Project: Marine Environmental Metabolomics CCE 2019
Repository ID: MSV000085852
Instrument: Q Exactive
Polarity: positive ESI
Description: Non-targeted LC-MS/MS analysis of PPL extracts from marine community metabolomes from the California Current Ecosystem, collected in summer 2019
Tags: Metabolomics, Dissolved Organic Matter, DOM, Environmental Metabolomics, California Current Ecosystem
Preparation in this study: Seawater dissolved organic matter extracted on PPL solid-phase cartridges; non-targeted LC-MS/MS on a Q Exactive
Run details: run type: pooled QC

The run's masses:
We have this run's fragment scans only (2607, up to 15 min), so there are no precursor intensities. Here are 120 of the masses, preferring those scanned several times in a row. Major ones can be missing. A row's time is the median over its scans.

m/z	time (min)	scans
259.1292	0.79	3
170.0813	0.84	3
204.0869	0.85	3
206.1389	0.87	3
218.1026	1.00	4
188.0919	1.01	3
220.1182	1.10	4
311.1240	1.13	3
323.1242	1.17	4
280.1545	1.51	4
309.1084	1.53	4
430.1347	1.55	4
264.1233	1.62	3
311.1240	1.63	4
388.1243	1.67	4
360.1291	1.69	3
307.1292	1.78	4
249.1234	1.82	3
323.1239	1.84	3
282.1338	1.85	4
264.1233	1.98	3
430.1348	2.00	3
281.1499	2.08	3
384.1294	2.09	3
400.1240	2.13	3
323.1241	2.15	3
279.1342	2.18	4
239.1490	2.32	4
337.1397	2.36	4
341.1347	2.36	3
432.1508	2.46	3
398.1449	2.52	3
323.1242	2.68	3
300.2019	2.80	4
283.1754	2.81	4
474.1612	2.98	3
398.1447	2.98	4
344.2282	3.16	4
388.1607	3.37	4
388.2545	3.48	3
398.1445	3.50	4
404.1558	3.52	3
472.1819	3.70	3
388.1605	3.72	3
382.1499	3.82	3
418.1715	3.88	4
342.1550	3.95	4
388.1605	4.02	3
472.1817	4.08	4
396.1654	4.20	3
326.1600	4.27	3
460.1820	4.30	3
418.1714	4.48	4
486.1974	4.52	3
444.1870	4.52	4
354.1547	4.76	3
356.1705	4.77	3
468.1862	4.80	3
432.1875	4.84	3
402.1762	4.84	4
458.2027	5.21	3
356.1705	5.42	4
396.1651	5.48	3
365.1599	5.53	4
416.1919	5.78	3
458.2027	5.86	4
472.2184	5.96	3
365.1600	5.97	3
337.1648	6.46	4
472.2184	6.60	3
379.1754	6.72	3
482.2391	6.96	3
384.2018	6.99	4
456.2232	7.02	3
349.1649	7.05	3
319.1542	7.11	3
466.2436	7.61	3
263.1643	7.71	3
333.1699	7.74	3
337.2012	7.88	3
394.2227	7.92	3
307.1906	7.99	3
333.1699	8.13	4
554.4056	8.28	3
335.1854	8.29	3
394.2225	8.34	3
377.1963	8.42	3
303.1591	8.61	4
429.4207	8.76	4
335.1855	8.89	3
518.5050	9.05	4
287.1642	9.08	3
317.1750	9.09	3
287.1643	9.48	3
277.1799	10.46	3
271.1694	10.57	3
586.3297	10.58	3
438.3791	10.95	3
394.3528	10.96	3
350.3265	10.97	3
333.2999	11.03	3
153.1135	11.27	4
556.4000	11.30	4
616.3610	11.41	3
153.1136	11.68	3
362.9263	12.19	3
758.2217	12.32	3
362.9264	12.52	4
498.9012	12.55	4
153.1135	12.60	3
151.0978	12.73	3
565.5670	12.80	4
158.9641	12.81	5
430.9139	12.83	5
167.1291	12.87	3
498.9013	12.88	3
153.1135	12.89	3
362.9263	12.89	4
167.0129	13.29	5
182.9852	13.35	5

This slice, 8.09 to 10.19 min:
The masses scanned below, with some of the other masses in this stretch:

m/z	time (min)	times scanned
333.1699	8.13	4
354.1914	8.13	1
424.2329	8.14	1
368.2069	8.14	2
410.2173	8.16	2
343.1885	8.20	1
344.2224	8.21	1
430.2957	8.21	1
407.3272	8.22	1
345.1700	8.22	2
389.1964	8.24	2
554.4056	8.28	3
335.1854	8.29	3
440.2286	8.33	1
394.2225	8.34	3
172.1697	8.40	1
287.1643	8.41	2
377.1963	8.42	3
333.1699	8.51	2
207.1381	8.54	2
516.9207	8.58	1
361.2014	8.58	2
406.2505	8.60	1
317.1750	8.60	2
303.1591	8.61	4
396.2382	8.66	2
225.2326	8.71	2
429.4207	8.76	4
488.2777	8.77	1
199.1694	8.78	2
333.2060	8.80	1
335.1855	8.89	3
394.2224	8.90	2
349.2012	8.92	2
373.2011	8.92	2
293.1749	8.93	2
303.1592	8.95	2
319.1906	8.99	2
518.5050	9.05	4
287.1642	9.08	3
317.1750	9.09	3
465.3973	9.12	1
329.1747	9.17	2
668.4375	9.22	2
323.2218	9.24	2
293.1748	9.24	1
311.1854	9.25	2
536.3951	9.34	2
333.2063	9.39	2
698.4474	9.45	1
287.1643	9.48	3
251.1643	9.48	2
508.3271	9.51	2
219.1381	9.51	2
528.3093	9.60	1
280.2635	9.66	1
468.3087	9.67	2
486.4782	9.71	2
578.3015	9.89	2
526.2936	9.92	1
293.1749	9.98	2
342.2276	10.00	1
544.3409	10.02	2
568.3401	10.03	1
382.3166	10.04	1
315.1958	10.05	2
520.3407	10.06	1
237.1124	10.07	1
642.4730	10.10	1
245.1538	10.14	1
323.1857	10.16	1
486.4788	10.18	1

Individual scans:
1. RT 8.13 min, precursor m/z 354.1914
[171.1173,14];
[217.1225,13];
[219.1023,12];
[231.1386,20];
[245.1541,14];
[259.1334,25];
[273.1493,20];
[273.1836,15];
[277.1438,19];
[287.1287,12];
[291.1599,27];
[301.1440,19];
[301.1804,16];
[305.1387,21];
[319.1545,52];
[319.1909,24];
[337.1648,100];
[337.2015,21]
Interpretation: Likely formula C18H24O6 ([M+NH4]+, ion C18H28NO6+). Estimated probability 0.98.
Annotated peaks:
319.1545 = C18H23O5+ loss of H2O + NH3
305.1387 = C17H21O5+
301.1440 = C18H21O4+ loss of 2 H2O + NH3
291.1599 = C17H23O4+ loss of CH5NO2
287.1287 = C17H19O4+
277.1438 = C16H21O4+ loss of C2H7NO2
273.1493 = C17H21O3+
259.1334 = C16H19O3+
245.1541 = C16H21O2+
231.1386 = C15H19O2+
219.1023 = C13H15O3+
217.1225 = C14H17O2+
171.1173 = C13H15+

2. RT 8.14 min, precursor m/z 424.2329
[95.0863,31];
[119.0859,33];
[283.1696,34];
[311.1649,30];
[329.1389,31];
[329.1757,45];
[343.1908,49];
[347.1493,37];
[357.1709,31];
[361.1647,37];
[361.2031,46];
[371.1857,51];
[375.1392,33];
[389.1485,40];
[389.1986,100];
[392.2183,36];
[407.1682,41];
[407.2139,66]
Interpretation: Likely formula C22H30O7 ([M+NH4]+, ion C22H34NO7+). Estimated probability 0.95.
Annotated peaks:
371.1857 = C22H27O5+ loss of 2 H2O + NH3
361.2031 = C21H29O5+ loss of CH5NO2
357.1709 = C21H25O5+
343.1908 = C21H27O4+
329.1757 = C20H25O4+
329.1389 = C19H21O5+
311.1649 = C20H23O3+
283.1696 = C19H23O2+
119.0859 = C9H11+
95.0863 = C7H11+

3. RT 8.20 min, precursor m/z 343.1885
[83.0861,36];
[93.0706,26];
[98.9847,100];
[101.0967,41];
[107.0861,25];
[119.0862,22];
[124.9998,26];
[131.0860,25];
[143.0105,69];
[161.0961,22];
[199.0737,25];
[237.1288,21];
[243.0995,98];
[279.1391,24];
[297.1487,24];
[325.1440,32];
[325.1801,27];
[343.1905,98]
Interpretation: [M+H]+ of C14H31O7P; a weak lead is bis(2-butoxyethyl) 2-hydroxyethyl phosphate, CCCCOCCOP(=O)(OCCO)OCCOCCCC or something close to it. Estimated probability 0.51.
Annotated peaks:
343.1905 = C14H32O7P+ precursor
243.0995 = C8H20O6P+
199.0737 = C6H16O5P+
161.0961 = C11H13O+
143.0105 = C2H8O5P+
131.0860 = C10H11+
124.9998 = C2H6O4P+
119.0862 = C9H11+
107.0861 = C8H11+
101.0967 = C6H13O+
98.9847 = H4O4P+
93.0706 = C7H9+
83.0861 = C6H11+
Candidates for C14H31O7P [M+H]+, with the chance of each:
bis(2-butoxyethyl) 2-hydroxyethyl phosphate, CCCCOCCOP(=O)(OCCO)OCCOCCCC: 0.23
other: 0.77

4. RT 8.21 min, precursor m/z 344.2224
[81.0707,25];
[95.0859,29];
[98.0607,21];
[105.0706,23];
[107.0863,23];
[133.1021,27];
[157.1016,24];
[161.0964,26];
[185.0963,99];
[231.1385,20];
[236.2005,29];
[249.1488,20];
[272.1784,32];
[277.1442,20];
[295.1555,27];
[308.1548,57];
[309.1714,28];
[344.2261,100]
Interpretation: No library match. Formula: undetermined. By mass alone: 161.0964 C11H13O+, 157.1016 C12H13+, 133.1021 C10H13+, 107.0863 C8H11+, 105.0706 C8H9+, 98.0607 C5H8NO+, 95.0859 C7H11+.

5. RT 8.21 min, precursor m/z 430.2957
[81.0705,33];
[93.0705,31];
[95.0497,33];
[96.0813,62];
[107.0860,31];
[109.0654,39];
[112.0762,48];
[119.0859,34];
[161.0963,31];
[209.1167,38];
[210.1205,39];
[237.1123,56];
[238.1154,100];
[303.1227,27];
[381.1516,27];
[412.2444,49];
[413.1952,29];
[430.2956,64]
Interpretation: Composition C26H40NO4+; not identified further. This scan alone may not settle the call. Estimated probability 0.96.
Annotated peaks:
430.2956 = C26H40NO4+ precursor
237.1123 = C13H17O4+
161.0963 = C11H13O+
119.0859 = C9H11+
112.0762 = C6H10NO+
109.0654 = C7H9O+
107.0860 = C8H11+
96.0813 = C6H10N+
95.0497 = C6H7O+
93.0705 = C7H9+
81.0705 = C6H9+

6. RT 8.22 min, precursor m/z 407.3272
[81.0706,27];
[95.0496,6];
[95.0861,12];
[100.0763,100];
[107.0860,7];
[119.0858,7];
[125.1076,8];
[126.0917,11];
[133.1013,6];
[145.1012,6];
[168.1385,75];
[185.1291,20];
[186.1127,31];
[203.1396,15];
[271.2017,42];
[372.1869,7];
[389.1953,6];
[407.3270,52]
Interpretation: Likely formula C24H42N2O3 ([M+H]+, ion C24H43N2O3+). Estimated probability 0.80.
Annotated peaks:
407.3270 = C24H43N2O3+ precursor
203.1396 = C9H19N2O3+
186.1127 = C9H16NO3+
185.1291 = C9H17N2O2+
168.1385 = C10H18NO+
133.1013 = C10H13+
126.0917 = C7H12NO+
125.1076 = C7H13N2+
119.0858 = C9H11+
107.0860 = C8H11+
100.0763 = C5H10NO+
95.0861 = C7H11+
95.0496 = C6H7O+
81.0706 = C6H9+

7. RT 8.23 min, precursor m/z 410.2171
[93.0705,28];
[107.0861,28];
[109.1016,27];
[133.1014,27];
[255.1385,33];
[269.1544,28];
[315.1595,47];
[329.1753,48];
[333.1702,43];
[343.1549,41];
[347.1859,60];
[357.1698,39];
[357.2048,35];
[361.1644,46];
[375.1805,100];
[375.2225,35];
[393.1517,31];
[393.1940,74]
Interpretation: Likely formula C21H28O7 ([M+NH4]+, ion C21H32NO7+). Estimated probability 0.98.
Annotated peaks:
347.1859 = C20H27O5+ loss of CH5NO2
343.1549 = C20H23O5+
333.1702 = C19H25O5+ loss of C2H7NO2
329.1753 = C20H25O4+
315.1595 = C19H23O4+
269.1544 = C18H21O2+
133.1014 = C10H13+
109.1016 = C8H13+
107.0861 = C8H11+
93.0705 = C7H9+

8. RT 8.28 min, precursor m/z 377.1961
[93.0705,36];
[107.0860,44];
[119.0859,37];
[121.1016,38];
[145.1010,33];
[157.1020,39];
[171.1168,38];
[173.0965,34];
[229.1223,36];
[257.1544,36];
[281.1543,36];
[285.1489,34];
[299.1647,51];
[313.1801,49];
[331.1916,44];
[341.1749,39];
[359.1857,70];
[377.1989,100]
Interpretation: Likely formula C21H28O6 ([M+H]+, ion C21H29O6+). Estimated probability 0.87.
Annotated peaks:
377.1989 = C21H29O6+ precursor
359.1857 = C21H27O5+ loss of H2O
331.1916 = C20H27O4+ loss of CH2O2
313.1801 = C20H25O3+ loss of CH2O2 + H2O
299.1647 = C19H23O3+ loss of C2H6O3
285.1489 = C18H21O3+ loss of C3H8O3
281.1543 = C19H21O2+
257.1544 = C17H21O2+
229.1223 = C15H17O2+
173.0965 = C12H13O+
171.1168 = C13H15+
157.1020 = C12H13+
121.1016 = C9H13+
119.0859 = C9H11+
107.0860 = C8H11+
93.0705 = C7H9+

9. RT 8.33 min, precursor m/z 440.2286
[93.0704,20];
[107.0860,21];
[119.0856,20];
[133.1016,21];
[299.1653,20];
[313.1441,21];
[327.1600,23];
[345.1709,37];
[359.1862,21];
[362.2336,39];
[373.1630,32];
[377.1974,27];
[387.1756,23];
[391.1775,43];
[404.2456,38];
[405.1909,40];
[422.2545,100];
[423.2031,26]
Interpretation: Composition C22H34NO8+; not identified further. Estimated probability 1.00.
Annotated peaks:
423.2031 = C22H31O8+ loss of NH3
391.1775 = C21H27O7+
377.1974 = C21H29O6+ loss of CH5NO2
362.2336 = C21H32NO4+ loss of CH2O4
359.1862 = C21H27O5+
345.1709 = C20H25O5+
327.1600 = C20H23O4+
313.1441 = C19H21O4+
299.1653 = C19H23O3+
133.1016 = C10H13+
119.0856 = C9H11+
107.0860 = C8H11+
93.0704 = C7H9+

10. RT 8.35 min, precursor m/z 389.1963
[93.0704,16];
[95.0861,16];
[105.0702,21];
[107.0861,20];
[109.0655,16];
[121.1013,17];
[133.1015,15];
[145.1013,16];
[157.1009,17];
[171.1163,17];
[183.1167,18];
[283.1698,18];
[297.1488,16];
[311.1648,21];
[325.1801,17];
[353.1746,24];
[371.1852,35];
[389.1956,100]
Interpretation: Likely formula C22H28O6 ([M+H]+, ion C22H29O6+). Estimated probability 0.76.
Annotated peaks:
389.1956 = C22H29O6+ precursor
325.1801 = C21H25O3+ loss of CH2O2 + H2O
311.1648 = C20H23O3+ loss of C2H6O3
297.1488 = C19H21O3+ loss of C3H8O3
283.1698 = C19H23O2+
183.1167 = C14H15+
157.1009 = C12H13+
133.1015 = C10H13+
121.1013 = C9H13+
109.0655 = C7H9O+
107.0861 = C8H11+
105.0702 = C8H9+
95.0861 = C7H11+
93.0704 = C7H9+
Candidates for C22H28O6 [M+H]+, with the chance of each:
Quassin, COC1=CC(C)C2CC3OC(=O)CC4C(C)=C(OC)C(=O)C(C2(C)C1=O)C34C: 0.27
COC1=CC(C)C2CC3OC(=O)C=C4C(C)C5OCOC5C(C43C)C2(C)C1=O: 0.07
other: 0.66

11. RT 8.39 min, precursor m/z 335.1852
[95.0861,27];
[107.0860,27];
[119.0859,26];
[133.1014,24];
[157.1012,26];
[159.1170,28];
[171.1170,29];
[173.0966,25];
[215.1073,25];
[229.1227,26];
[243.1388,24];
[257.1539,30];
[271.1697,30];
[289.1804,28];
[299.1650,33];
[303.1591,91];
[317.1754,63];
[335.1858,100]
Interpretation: Composition C19H27O5+; not identified further. Estimated probability 1.00.
Annotated peaks:
335.1858 = C19H27O5+ precursor
317.1754 = C19H25O4+ loss of H2O
299.1650 = C19H23O3+ loss of 2 H2O
289.1804 = C18H25O3+ loss of CH2O2
271.1697 = C18H23O2+ loss of CH2O2 + H2O
257.1539 = C17H21O2+ loss of C2H6O3
243.1388 = C16H19O2+ loss of C3H8O3
229.1227 = C15H17O2+
215.1073 = C14H15O2+
173.0966 = C12H13O+
171.1170 = C13H15+
159.1170 = C12H15+
157.1012 = C12H13+
133.1014 = C10H13+
119.0859 = C9H11+
107.0860 = C8H11+
95.0861 = C7H11+

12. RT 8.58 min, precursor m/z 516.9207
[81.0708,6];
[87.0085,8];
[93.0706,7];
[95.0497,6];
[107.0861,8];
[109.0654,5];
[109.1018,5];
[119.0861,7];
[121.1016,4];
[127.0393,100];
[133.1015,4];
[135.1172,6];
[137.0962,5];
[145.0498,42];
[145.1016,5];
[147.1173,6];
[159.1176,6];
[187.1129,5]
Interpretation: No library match. Formula: undetermined. By mass alone: 159.1176 C12H15+, 147.1173 C11H15+, 145.0498 C6H9O4+, 135.1172 C10H15+, 127.0393 C6H7O3+, 119.0861 C9H11+, 109.0654 C7H9O+, 107.0861 C8H11+, 95.0497 C6H7O+, 93.0706 C7H9+.

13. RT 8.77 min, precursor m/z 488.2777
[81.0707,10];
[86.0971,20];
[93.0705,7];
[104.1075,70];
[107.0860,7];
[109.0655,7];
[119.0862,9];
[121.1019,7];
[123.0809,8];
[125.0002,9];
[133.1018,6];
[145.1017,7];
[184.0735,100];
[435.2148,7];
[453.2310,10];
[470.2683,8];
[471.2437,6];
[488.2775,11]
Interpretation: Fragments are those of a lysophosphatidylcholine. Mass fits LPC 16:4, C24H42NO7P, as [M+H]+.
Annotated peaks:
488.2775 = C24H43NO7P+ precursor
470.2683 = C24H41NO6P+ loss of H2O
184.0735 = C5H15NO4P+
133.1018 = C10H13+
125.0002 = C2H6O4P+
123.0809 = C8H11O+
121.1019 = C9H13+
119.0862 = C9H11+
109.0655 = C7H9O+
107.0860 = C8H11+
104.1075 = C5H14NO+
93.0705 = C7H9+
86.0971 = C5H12N+
81.0707 = C6H9+

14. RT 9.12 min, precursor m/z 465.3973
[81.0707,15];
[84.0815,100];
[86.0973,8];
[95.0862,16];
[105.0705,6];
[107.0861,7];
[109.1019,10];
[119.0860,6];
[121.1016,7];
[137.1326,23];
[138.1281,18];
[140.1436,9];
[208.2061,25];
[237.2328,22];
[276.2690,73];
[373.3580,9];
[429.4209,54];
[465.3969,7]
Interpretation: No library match. Formula: undetermined. Mass differences fit HCl to 429.4209. By mass alone: 140.1436 C9H18N+, 138.1281 C9H16N+, 137.1326 C10H17+, 121.1016 C9H13+, 119.0860 C9H11+, 109.1019 C8H13+, 107.0861 C8H11+, 105.0705 C8H9+, 95.0862 C7H11+, 86.0973 C5H12N+, 84.0815 C5H10N+.

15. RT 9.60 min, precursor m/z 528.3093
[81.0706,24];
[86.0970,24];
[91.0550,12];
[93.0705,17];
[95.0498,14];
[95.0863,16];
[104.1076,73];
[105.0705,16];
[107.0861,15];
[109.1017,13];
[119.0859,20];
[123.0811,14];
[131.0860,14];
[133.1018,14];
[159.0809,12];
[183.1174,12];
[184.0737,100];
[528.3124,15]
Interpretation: Fragments are those of a lysophosphatidylcholine. Mass fits LPC 19:5, C27H46NO7P, as [M+H]+. Double-bond position and branching are not determined.
Annotated peaks:
528.3124 = C27H47NO7P+ precursor
184.0737 = C5H15NO4P+
183.1174 = C14H15+
159.0809 = C11H11O+
133.1018 = C10H13+
131.0860 = C10H11+
123.0811 = C8H11O+
119.0859 = C9H11+
109.1017 = C8H13+
107.0861 = C8H11+
105.0705 = C8H9+
104.1076 = C5H14NO+
95.0863 = C7H11+
95.0498 = C6H7O+
93.0705 = C7H9+
91.0550 = C7H7+
86.0970 = C5H12N+
81.0706 = C6H9+

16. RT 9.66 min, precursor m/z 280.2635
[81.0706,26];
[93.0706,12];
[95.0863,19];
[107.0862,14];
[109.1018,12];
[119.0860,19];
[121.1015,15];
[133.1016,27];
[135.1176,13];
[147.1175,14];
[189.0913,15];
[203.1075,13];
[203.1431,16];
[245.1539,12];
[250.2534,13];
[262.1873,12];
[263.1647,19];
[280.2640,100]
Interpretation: A weak lead: FA 18:2 amide, C18H33NO, [M+H]+. Estimated probability 0.57.
Annotated peaks:
280.2640 = C18H34NO+ precursor
250.2534 = C17H32N+ loss of CH2O
147.1175 = C11H15+
135.1176 = C10H15+
133.1016 = C10H13+
121.1015 = C9H13+
119.0860 = C9H11+
109.1018 = C8H13+
107.0862 = C8H11+
95.0863 = C7H11+
93.0706 = C7H9+
81.0706 = C6H9+

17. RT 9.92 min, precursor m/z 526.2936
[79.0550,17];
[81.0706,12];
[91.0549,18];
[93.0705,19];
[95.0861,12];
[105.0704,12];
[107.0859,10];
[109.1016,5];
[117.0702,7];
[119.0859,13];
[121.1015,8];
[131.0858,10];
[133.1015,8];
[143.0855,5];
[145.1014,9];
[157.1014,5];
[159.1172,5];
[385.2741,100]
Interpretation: lysophosphatidylethanolamine; LPE 22:6; C27H44NO7P; [M+H]+.
Annotated peaks:
385.2741 = C25H37O3+
159.1172 = C12H15+
157.1014 = C12H13+
143.0855 = C11H11+
133.1015 = C10H13+
131.0858 = C10H11+
121.1015 = C9H13+
119.0859 = C9H11+
117.0702 = C9H9+
109.1016 = C8H13+
107.0859 = C8H11+
105.0704 = C8H9+
95.0861 = C7H11+
93.0705 = C7H9+
91.0549 = C7H7+
81.0706 = C6H9+
79.0550 = C6H7+

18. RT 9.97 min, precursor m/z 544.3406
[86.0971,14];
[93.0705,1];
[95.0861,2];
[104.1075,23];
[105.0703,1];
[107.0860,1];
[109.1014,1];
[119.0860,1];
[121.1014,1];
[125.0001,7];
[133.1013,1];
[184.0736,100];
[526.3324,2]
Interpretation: Fragments are those of a lysophosphatidylcholine. Mass fits LPC 20:4, C28H50NO7P, as [M+H]+. Double-bond position and branching are not determined.
Annotated peaks:
184.0736 = C5H15NO4P+
125.0001 = C2H6O4P+
104.1075 = C5H14NO+
86.0971 = C5H12N+

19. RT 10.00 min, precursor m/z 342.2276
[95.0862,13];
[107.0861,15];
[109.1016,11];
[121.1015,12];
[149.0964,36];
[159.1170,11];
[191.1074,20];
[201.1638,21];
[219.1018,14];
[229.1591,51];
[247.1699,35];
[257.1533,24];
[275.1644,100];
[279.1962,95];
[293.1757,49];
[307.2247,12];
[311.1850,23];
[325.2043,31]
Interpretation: Likely formula C18H28O5 ([M+NH4]+, ion C18H32NO5+). Estimated probability 0.98.
Annotated peaks:
293.1757 = C17H25O4+
279.1962 = C17H27O3+ loss of CH5NO2
275.1644 = C17H23O3+
247.1699 = C16H23O2+
229.1591 = C16H21O+
201.1638 = C15H21+
159.1170 = C12H15+
149.0964 = C10H13O+
121.1015 = C9H13+
109.1016 = C8H13+
107.0861 = C8H11+
95.0862 = C7H11+

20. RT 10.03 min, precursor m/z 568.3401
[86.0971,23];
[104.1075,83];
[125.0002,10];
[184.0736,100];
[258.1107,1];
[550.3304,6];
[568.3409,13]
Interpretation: Fragments are those of a lysophosphatidylcholine. Mass fits LPC 22:6, C30H50NO7P, as [M+H]+.
Annotated peaks:
568.3409 = C30H51NO7P+ precursor
550.3304 = C30H49NO6P+ loss of H2O
184.0736 = C5H15NO4P+
125.0002 = C2H6O4P+
104.1075 = C5H14NO+
86.0971 = C5H12N+

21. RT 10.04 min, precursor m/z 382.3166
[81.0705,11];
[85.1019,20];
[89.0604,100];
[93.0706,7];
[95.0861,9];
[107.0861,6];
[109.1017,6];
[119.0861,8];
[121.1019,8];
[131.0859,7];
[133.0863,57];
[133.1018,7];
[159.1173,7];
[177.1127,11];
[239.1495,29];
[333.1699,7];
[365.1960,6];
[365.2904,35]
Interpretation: Likely formula C19H40O6 ([M+NH4]+, ion C19H44NO6+). Estimated probability 0.92. Likely class: Organooxygen compounds.
Annotated peaks:
365.2904 = C19H41O6+ loss of NH3
239.1495 = C10H23O6+
177.1127 = C8H17O4+
159.1173 = C12H15+
133.1018 = C10H13+
133.0863 = C6H13O3+
131.0859 = C10H11+
121.1019 = C9H13+
119.0861 = C9H11+
109.1017 = C8H13+
107.0861 = C8H11+
95.0861 = C7H11+
93.0706 = C7H9+
89.0604 = C4H9O2+
85.1019 = C6H13+
81.0705 = C6H9+

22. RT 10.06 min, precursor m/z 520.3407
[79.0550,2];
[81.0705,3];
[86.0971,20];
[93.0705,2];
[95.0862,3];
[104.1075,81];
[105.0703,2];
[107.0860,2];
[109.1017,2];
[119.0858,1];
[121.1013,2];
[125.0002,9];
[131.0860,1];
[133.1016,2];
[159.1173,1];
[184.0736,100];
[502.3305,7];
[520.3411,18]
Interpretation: Lipid: LPC 18:2 (C26H50NO7P, [M+H]+).
Annotated peaks:
520.3411 = C26H51NO7P+ precursor
502.3305 = C26H49NO6P+ loss of H2O
184.0736 = C5H15NO4P+
125.0002 = C2H6O4P+
104.1075 = C5H14NO+
86.0971 = C5H12N+

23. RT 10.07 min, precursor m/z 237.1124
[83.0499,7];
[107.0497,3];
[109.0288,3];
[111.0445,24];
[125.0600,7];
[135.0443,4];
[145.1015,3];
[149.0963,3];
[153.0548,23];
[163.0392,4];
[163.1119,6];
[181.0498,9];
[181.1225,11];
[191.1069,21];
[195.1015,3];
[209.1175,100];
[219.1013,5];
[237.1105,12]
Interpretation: Composition C13H17O4+; not identified further. Estimated probability 0.99.
Annotated peaks:
237.1105 = C13H17O4+ precursor
209.1175 = C12H17O3+ loss of CO
191.1069 = C12H15O2+ loss of CH2O2
181.1225 = C11H17O2+ loss of C2O2
181.0498 = C9H9O4+ loss of C4H8
163.1119 = C11H15O+ loss of C2H2O3
163.0392 = C9H7O3+ loss of C4H10O
153.0548 = C8H9O3+ loss of C5H8O
125.0600 = C7H9O2+
111.0445 = C6H7O2+
83.0499 = C5H7O+

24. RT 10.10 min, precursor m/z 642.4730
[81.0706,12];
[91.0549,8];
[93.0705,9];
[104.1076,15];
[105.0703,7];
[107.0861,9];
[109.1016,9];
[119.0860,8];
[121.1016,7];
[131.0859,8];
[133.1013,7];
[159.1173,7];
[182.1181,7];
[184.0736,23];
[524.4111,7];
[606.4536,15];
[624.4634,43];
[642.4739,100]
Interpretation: Formula only (level 4): ion C39H64NO6+; adduct uncertain.
Annotated peaks:
642.4739 = C39H64NO6+ precursor
624.4634 = C39H62NO5+ loss of H2O
606.4536 = C39H60NO4+ loss of 2 H2O
524.4111 = C34H54NO3+
182.1181 = C10H16NO2+
159.1173 = C12H15+
133.1013 = C10H13+
131.0859 = C10H11+
121.1016 = C9H13+
119.0860 = C9H11+
109.1016 = C8H13+
107.0861 = C8H11+
105.0703 = C8H9+
104.1076 = C5H14NO+
93.0705 = C7H9+
91.0549 = C7H7+
81.0706 = C6H9+

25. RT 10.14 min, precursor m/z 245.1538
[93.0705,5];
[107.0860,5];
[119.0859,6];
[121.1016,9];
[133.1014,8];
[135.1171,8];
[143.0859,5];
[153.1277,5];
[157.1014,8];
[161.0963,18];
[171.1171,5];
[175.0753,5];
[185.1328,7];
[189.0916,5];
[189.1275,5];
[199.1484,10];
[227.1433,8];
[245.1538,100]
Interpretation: Composition C16H21O2+; not identified further. Estimated probability 1.00.
Annotated peaks:
245.1538 = C16H21O2+ precursor
227.1433 = C16H19O+ loss of H2O
199.1484 = C15H19+ loss of CH2O2
189.1275 = C13H17O+ loss of C3H4O
189.0916 = C12H13O2+ loss of C4H8
185.1328 = C14H17+ loss of C2H4O2
175.0753 = C11H11O2+ loss of C5H10
171.1171 = C13H15+ loss of C3H6O2
161.0963 = C11H13O+ loss of C5H8O
157.1014 = C12H13+ loss of C4H8O2
153.1277 = C10H17O+ loss of C6H4O
143.0859 = C11H11+
135.1171 = C10H15+
133.1014 = C10H13+
121.1016 = C9H13+
119.0859 = C9H11+
107.0860 = C8H11+
93.0705 = C7H9+

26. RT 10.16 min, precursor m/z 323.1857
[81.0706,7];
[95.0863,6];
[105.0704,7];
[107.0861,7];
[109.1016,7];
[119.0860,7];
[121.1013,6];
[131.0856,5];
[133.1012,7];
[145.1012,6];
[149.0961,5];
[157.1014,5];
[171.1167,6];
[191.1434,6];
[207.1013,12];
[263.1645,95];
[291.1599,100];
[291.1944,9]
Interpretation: Likely formula C18H26O5 ([M+H]+, ion C18H27O5+). Estimated probability 0.93.
Annotated peaks:
291.1599 = C17H23O4+ loss of CH4O
263.1645 = C16H23O3+ loss of C2H4O2
191.1434 = C13H19O+
171.1167 = C13H15+
157.1014 = C12H13+
149.0961 = C10H13O+
133.1012 = C10H13+
131.0856 = C10H11+
121.1013 = C9H13+
119.0860 = C9H11+
109.1016 = C8H13+
107.0861 = C8H11+
105.0704 = C8H9+
95.0863 = C7H11+
81.0706 = C6H9+

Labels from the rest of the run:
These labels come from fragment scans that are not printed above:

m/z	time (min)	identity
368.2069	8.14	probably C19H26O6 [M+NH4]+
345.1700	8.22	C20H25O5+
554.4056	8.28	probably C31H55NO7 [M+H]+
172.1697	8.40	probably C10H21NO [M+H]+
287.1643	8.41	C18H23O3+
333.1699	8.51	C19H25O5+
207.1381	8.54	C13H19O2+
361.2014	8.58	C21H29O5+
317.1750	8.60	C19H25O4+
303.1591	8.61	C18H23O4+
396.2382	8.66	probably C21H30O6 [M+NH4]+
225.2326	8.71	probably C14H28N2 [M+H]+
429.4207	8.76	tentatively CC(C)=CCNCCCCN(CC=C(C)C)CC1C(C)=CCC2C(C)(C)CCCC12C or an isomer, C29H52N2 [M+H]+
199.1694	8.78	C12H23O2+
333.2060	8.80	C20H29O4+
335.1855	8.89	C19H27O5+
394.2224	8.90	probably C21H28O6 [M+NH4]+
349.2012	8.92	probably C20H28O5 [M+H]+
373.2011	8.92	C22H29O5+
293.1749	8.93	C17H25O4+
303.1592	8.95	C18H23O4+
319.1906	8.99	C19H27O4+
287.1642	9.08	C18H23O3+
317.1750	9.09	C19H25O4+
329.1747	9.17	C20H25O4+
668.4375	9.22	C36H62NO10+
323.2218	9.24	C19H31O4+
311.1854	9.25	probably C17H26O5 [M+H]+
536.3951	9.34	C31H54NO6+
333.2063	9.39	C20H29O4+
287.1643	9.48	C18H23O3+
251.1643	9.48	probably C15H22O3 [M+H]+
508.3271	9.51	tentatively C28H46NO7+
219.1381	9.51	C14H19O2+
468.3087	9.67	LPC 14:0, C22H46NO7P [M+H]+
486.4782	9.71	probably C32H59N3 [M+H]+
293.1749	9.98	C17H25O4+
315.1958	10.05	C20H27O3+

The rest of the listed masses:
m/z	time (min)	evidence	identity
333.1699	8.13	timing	probably [M+H-H2O]+ of the molecule that gives 368.2069 (C19H26O6)
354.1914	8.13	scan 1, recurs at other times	probably C18H24O6 [M+NH4]+ (perhaps background, or a peak's tail)
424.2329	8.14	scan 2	probably C22H30O7 [M+NH4]+
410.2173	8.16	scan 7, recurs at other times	probably C21H28O7 [M+NH4]+ (perhaps background, or a peak's tail)
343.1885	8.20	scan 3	tentatively bis(2-butoxyethyl) 2-hydroxyethyl phosphate or an isomer, C14H31O7P [M+H]+, usually a lab contaminant
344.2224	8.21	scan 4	unlabelled
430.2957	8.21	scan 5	probably C26H40NO4+
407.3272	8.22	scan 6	probably C24H42N2O3 [M+H]+
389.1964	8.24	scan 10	probably C22H28O6 [M+H]+
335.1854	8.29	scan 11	C19H27O5+
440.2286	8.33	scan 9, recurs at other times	C22H34NO8+ (perhaps background, or a peak's tail)
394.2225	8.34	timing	probably [M+NH4]+ of the molecule that gives 377.1963 (C21H28O6)
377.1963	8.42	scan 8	probably C21H28O6 [M+H]+
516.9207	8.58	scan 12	unlabelled
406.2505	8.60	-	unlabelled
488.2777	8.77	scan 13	LPC 16:4, C24H42NO7P [M+H]+
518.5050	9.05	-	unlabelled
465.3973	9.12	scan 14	unlabelled
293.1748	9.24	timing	probably [M+H-H2O]+ of the molecule that gives 311.1854 (C17H26O5)
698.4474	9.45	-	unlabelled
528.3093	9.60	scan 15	LPC 19:5, C27H46NO7P [M+H]+
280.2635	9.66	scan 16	tentatively FA 18:2 amide, C18H33NO [M+H]+
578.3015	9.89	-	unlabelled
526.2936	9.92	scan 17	LPE 22:6, C27H44NO7P [M+H]+
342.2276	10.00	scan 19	probably C18H28O5 [M+NH4]+
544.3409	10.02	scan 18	LPC 20:4, C28H50NO7P [M+H]+
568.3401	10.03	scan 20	LPC 22:6, C30H50NO7P [M+H]+
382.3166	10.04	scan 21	probably C19H40O6 [M+NH4]+
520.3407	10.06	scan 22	LPC 18:2, C26H50NO7P [M+H]+
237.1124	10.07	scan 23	C13H17O4+
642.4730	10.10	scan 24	C39H64NO6+
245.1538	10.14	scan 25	C16H21O2+
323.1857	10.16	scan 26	probably C18H26O5 [M+H]+
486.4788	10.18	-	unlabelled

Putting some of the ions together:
- At 8.14 min, 2 masses probably come from one molecule, C19H26O6: 368.2069 [M+NH4]+ and 333.1699 [M+H-H2O]+.
- At 8.42 min, 2 masses probably come from one molecule, C21H28O6: 377.1963 [M+H]+ and 394.2225 [M+NH4]+.
- At 9.25 min, 2 masses probably come from one molecule, C17H26O5: 311.1854 [M+H]+ and 293.1748 [M+H-H2O]+.